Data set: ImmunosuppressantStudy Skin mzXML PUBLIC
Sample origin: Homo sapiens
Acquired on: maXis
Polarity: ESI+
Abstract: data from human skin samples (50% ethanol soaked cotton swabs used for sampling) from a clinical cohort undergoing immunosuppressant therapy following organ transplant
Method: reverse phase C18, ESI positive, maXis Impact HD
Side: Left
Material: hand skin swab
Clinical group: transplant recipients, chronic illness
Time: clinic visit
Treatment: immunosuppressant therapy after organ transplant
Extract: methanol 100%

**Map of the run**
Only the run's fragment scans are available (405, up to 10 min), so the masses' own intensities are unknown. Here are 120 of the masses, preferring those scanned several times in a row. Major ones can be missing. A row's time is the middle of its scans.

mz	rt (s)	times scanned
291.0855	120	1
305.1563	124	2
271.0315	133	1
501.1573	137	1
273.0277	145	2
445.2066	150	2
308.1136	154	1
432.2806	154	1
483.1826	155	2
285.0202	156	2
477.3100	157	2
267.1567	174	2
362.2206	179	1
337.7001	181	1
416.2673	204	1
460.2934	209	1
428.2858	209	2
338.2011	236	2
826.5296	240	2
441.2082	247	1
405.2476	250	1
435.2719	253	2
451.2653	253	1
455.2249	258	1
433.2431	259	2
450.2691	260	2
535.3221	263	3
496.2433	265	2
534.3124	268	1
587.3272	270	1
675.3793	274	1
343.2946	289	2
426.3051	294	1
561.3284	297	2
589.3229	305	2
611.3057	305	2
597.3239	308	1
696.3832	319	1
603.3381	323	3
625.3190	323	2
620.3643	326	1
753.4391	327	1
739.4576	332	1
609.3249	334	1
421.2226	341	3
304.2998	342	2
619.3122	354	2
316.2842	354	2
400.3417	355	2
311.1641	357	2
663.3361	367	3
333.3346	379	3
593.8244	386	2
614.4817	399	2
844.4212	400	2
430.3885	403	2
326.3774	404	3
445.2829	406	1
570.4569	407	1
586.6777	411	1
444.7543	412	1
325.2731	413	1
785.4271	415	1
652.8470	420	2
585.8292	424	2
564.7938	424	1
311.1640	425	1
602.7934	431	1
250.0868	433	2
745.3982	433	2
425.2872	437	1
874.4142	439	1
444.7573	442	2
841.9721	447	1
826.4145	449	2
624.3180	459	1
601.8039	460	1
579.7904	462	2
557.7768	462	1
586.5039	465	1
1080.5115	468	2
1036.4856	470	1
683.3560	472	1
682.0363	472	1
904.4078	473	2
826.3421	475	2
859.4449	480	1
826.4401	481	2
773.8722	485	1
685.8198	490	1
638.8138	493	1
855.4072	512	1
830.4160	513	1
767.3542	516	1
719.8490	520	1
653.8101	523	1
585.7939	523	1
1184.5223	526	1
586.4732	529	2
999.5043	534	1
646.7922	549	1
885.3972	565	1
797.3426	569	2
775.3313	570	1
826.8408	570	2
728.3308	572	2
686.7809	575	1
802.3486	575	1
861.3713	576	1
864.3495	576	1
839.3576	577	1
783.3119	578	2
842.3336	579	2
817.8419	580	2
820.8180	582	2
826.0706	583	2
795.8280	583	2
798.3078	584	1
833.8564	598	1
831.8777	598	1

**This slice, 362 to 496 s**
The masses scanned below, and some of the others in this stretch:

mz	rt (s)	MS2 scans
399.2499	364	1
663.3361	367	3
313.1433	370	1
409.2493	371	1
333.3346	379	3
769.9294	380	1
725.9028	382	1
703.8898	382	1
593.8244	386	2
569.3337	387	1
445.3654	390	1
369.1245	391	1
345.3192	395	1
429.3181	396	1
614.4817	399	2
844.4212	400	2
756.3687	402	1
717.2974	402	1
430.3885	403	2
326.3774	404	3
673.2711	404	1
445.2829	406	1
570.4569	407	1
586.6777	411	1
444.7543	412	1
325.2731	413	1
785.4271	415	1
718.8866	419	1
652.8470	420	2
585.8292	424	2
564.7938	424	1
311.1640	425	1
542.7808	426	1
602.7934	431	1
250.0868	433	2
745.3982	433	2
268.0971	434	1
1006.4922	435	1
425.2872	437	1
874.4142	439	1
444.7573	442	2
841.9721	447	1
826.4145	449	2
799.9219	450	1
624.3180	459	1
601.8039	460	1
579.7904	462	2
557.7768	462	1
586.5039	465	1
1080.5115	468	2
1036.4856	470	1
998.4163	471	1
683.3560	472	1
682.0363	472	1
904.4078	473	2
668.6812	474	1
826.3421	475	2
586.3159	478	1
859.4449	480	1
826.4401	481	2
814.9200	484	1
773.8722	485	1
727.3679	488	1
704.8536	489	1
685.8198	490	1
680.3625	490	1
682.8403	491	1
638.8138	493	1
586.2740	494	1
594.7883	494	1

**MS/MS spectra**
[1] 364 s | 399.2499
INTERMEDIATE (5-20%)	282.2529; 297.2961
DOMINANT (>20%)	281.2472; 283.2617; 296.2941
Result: Best ion formula, uncertain: C18H40O7P+. This scan alone may not settle the call. Much of the strong signal is not assigned to this ion.

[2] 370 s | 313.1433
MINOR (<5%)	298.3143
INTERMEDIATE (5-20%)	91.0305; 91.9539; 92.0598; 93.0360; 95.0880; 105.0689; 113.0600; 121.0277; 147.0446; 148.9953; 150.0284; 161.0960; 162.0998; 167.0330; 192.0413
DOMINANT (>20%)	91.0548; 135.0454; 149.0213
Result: Likely formula C19H20O4 ([M+H]+, ion C19H21O4+).

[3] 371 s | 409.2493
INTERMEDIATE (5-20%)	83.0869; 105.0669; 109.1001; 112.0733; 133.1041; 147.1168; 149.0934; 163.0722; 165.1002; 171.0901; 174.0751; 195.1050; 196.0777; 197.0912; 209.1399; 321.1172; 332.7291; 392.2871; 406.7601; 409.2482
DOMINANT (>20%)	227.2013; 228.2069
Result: Best ion formula, uncertain: C25H33N2O3+.
Peak formulas, by exact mass: 105.0669 C3H9N2O2+; 147.1168 C11H15+; 197.0912 C9H13N2O3+; 227.2013 C14H27O2+

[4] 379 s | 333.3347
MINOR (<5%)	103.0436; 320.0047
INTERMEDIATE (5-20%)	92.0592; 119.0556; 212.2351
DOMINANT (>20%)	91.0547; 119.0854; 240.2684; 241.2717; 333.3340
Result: Best ion formula, uncertain: C23H42N+. What was isolated is the M+1 isotope of that ion.

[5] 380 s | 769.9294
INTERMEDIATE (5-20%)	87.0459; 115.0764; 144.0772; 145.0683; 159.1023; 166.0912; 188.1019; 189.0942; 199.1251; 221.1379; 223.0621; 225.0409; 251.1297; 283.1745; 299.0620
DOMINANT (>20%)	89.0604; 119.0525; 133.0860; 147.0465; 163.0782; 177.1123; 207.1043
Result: Low-mass fragments fit 159.1023 C8H15O3+, 115.0764 C6H11O2+, 89.0604 C4H9O2+. Possible markers: 89.0604 (polyethylene glycol unit). No formula scored well. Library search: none.

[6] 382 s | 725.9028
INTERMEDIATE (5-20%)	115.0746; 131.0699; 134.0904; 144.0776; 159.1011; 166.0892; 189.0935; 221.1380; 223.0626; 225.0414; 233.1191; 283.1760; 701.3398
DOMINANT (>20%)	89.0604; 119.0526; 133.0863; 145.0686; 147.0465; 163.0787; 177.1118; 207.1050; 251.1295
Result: Low-mass fragments fit 89.0604 C4H9O2+. Possible markers: 89.0604 (polyethylene glycol unit). No formula scored well. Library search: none.

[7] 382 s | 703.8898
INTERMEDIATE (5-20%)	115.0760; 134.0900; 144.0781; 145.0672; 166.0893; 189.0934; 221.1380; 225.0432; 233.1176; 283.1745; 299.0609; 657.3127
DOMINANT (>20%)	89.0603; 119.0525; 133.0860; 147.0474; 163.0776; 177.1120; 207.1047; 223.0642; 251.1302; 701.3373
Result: Low-mass fragments fit 115.0760 C6H11O2+, 89.0603 C4H9O2+. Possible markers: 89.0603 (polyethylene glycol unit). No formula scored well. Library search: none.

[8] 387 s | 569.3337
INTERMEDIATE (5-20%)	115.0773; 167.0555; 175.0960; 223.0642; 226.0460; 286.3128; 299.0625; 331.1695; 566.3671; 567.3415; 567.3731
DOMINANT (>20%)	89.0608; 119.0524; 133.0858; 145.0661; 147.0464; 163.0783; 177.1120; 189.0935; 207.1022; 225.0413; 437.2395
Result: Low-mass fragments fit 89.0608 C4H9O2+. Possible markers: 89.0608 (polyethylene glycol unit). No formula scored well. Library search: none.

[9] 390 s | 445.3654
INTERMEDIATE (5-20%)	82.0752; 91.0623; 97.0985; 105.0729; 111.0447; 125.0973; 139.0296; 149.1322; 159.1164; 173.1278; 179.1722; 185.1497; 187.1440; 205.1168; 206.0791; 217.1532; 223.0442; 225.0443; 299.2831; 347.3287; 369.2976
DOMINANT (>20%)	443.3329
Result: Best ion formula, uncertain: C29H49O3+. This scan alone may not settle the call. Much of the strong signal is not assigned to this ion.

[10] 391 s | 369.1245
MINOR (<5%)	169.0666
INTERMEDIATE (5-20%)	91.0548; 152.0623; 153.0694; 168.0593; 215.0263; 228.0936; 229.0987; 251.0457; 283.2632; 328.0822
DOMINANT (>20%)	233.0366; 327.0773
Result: Likely formula C21H21O4P ([M+H]+, ion C21H22O4P+). This scan alone may not settle the call.
Peak formulas, by exact mass: 91.0548 C7H7+; 152.0623 C12H8+•; 153.0694 C12H9+; 228.0936 C18H12+•; 233.0366 C12H10O3P+; 251.0457 C12H12O4P+; 327.0773 C18H16O4P+ loss of C3H6

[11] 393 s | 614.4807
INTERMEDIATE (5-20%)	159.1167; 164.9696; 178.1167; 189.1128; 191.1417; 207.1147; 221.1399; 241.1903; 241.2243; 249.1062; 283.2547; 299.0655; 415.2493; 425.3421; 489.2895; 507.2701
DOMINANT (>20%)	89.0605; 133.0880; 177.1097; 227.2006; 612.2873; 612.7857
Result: Best ion formula, uncertain: C31H68NO10+. This scan alone may not settle the call. Much of the strong signal is not assigned to this ion.

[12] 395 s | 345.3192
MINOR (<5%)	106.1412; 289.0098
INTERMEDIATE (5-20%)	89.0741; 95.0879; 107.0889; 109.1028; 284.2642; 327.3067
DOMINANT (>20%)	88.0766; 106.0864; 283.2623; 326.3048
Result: Low-mass fragments fit 106.0864 C4H12NO2+, 88.0766 C4H10NO+. No formula scored well. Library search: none.

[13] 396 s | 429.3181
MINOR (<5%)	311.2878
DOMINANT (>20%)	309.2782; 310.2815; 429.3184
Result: Tentatively Laureth-5, CCCCCCCCCCCCOCCOCCOCCOCCOCCO or a related isomer (C22H46O6, [M+Na]+). This ion alone may not settle the call.

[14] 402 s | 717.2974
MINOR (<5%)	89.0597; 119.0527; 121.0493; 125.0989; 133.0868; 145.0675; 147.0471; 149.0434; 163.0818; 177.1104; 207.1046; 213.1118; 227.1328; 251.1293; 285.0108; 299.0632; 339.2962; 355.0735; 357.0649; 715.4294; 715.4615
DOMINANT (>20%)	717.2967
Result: Low-mass fragments fit 89.0597 C4H9O2+. Possible markers: 89.0597 (polyethylene glycol unit). No formula scored well. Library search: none.

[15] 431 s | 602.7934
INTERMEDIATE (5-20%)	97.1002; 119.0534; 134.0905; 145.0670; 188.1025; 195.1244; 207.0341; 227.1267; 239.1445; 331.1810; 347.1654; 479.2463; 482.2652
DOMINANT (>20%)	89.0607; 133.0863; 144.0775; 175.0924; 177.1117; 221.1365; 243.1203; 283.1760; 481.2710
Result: Low-mass fragments fit 97.1002 C7H13+, 89.0607 C4H9O2+. Possible markers: 89.0607 (polyethylene glycol unit). No formula scored well. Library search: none.

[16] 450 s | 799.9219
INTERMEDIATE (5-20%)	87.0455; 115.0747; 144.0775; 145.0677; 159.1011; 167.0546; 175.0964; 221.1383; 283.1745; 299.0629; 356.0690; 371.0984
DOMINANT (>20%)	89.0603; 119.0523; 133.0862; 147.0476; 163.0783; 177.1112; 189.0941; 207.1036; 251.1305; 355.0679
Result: Low-mass fragments fit 89.0603 C4H9O2+. Possible markers: 89.0603 (polyethylene glycol unit). No formula scored well. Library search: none.

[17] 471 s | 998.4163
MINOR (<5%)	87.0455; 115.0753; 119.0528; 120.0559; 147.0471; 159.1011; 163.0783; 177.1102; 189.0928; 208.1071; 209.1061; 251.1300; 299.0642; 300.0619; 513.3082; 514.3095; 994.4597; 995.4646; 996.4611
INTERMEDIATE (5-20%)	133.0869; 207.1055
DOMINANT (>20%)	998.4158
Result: No formula scored well. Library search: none.

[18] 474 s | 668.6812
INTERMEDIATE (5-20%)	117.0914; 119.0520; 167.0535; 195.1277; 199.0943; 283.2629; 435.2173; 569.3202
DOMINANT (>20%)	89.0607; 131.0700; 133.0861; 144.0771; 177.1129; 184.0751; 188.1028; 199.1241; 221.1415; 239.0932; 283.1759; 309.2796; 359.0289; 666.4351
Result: Low-mass fragments fit 117.0914 C6H13O2+, 89.0607 C4H9O2+. Possible markers: 89.0607 (polyethylene glycol unit). No formula scored well. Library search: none.

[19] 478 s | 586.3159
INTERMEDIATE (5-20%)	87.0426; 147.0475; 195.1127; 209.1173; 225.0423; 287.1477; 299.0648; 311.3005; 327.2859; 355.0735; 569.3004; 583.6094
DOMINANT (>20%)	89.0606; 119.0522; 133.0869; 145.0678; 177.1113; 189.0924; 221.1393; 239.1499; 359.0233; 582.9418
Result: Low-mass fragments fit 89.0606 C4H9O2+. Possible markers: 89.0606 (polyethylene glycol unit). No formula scored well. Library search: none.

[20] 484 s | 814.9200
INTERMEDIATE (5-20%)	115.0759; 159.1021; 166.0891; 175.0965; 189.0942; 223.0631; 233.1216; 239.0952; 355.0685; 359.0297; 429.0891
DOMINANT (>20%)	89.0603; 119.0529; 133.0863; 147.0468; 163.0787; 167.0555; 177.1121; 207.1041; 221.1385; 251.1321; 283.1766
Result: Low-mass fragments fit 159.1021 C8H15O3+, 115.0759 C6H11O2+, 89.0603 C4H9O2+. Possible markers: 89.0603 (polyethylene glycol unit). No formula scored well. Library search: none.

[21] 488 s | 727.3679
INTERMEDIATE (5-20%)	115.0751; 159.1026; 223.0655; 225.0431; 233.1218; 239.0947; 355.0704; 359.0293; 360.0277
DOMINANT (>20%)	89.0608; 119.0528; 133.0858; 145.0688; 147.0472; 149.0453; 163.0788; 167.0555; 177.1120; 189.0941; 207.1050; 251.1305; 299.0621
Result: Low-mass fragments fit 159.1026 C8H15O3+, 89.0608 C4H9O2+. Possible markers: 89.0608 (polyethylene glycol unit). No formula scored well. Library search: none.

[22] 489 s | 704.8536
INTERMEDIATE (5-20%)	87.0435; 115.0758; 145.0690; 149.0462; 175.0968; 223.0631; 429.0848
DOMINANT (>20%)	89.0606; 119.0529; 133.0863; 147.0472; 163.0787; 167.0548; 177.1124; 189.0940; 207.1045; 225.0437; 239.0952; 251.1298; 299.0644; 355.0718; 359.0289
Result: Low-mass fragments fit 115.0758 C6H11O2+, 89.0606 C4H9O2+, 87.0435 C4H7O2+. Possible markers: 89.0606 (polyethylene glycol unit). No formula scored well. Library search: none.

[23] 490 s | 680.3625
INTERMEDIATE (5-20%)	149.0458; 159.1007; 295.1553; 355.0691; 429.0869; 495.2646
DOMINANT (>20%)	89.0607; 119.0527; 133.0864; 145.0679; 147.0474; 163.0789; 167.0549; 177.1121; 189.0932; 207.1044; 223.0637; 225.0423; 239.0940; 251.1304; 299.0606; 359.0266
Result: Low-mass fragments fit 89.0607 C4H9O2+. Possible markers: 89.0607 (polyethylene glycol unit). No formula scored well. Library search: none.

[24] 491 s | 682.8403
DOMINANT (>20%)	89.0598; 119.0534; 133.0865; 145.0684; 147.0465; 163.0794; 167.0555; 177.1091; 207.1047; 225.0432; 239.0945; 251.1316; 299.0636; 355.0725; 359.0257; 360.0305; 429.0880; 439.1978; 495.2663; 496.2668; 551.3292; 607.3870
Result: Low-mass fragments fit 89.0598 C4H9O2+. Possible markers: 89.0598 (polyethylene glycol unit). No formula scored well. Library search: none.

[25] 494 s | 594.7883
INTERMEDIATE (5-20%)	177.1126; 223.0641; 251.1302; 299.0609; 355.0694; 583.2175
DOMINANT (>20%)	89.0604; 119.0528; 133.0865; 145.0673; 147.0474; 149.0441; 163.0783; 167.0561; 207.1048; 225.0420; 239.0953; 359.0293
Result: Low-mass fragments fit 89.0604 C4H9O2+. Possible markers: 89.0604 (polyethylene glycol unit). No formula scored well. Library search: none.

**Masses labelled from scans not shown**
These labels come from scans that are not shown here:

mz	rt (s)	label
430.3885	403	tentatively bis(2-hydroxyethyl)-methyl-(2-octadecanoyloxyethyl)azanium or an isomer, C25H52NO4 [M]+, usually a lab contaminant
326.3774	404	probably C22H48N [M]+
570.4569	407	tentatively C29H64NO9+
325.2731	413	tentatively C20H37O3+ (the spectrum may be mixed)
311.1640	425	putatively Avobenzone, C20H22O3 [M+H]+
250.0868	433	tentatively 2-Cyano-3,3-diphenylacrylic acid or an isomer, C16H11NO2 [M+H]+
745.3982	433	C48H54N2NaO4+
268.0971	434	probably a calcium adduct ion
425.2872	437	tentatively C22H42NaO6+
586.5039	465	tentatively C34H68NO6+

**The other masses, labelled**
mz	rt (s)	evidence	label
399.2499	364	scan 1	tentatively C18H40O7P+ (the spectrum may be mixed)
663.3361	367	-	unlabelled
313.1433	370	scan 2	probably C19H20O4 [M+H]+
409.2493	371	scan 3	tentatively C25H33N2O3+
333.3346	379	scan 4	perhaps an isotope peak of C23H42N+
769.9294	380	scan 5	unlabelled
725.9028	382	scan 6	unlabelled
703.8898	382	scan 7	unlabelled
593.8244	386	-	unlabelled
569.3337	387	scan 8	unlabelled
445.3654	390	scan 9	tentatively C29H49O3+ (the spectrum may be mixed)
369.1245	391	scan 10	probably C21H21O4P [M+H]+
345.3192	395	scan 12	unlabelled
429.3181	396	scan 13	tentatively Laureth-5 or an isomer, C22H46O6 [M+Na]+, usually a lab contaminant
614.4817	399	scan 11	tentatively C31H68NO10+ (the spectrum may be mixed)
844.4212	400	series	probably a PEG-type polymer or detergent, in a series 44.026 Da apart in neutral mass
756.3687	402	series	probably a PEG-type polymer or detergent, in a series 44.026 Da apart in neutral mass
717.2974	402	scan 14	unlabelled
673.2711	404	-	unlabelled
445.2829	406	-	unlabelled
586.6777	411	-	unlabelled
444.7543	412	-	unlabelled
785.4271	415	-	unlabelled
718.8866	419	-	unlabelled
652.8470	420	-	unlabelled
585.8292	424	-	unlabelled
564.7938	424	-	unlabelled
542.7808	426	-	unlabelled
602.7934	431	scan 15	unlabelled
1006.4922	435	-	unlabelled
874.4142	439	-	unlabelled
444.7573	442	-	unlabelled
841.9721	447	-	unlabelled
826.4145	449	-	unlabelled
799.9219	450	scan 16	unlabelled
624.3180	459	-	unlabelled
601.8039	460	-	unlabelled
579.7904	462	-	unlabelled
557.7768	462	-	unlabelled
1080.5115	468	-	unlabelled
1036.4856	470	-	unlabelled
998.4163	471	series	probably a PEG-type polymer or detergent, in a series 44.026 Da apart in neutral mass
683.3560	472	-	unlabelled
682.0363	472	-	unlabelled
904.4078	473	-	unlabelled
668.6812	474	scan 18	unlabelled
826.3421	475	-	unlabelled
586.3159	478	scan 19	unlabelled
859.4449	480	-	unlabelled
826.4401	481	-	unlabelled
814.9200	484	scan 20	unlabelled
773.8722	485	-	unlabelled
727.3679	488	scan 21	unlabelled
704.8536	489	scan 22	unlabelled
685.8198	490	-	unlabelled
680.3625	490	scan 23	unlabelled
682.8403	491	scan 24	unlabelled
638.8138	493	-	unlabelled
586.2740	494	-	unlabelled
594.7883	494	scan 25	unlabelled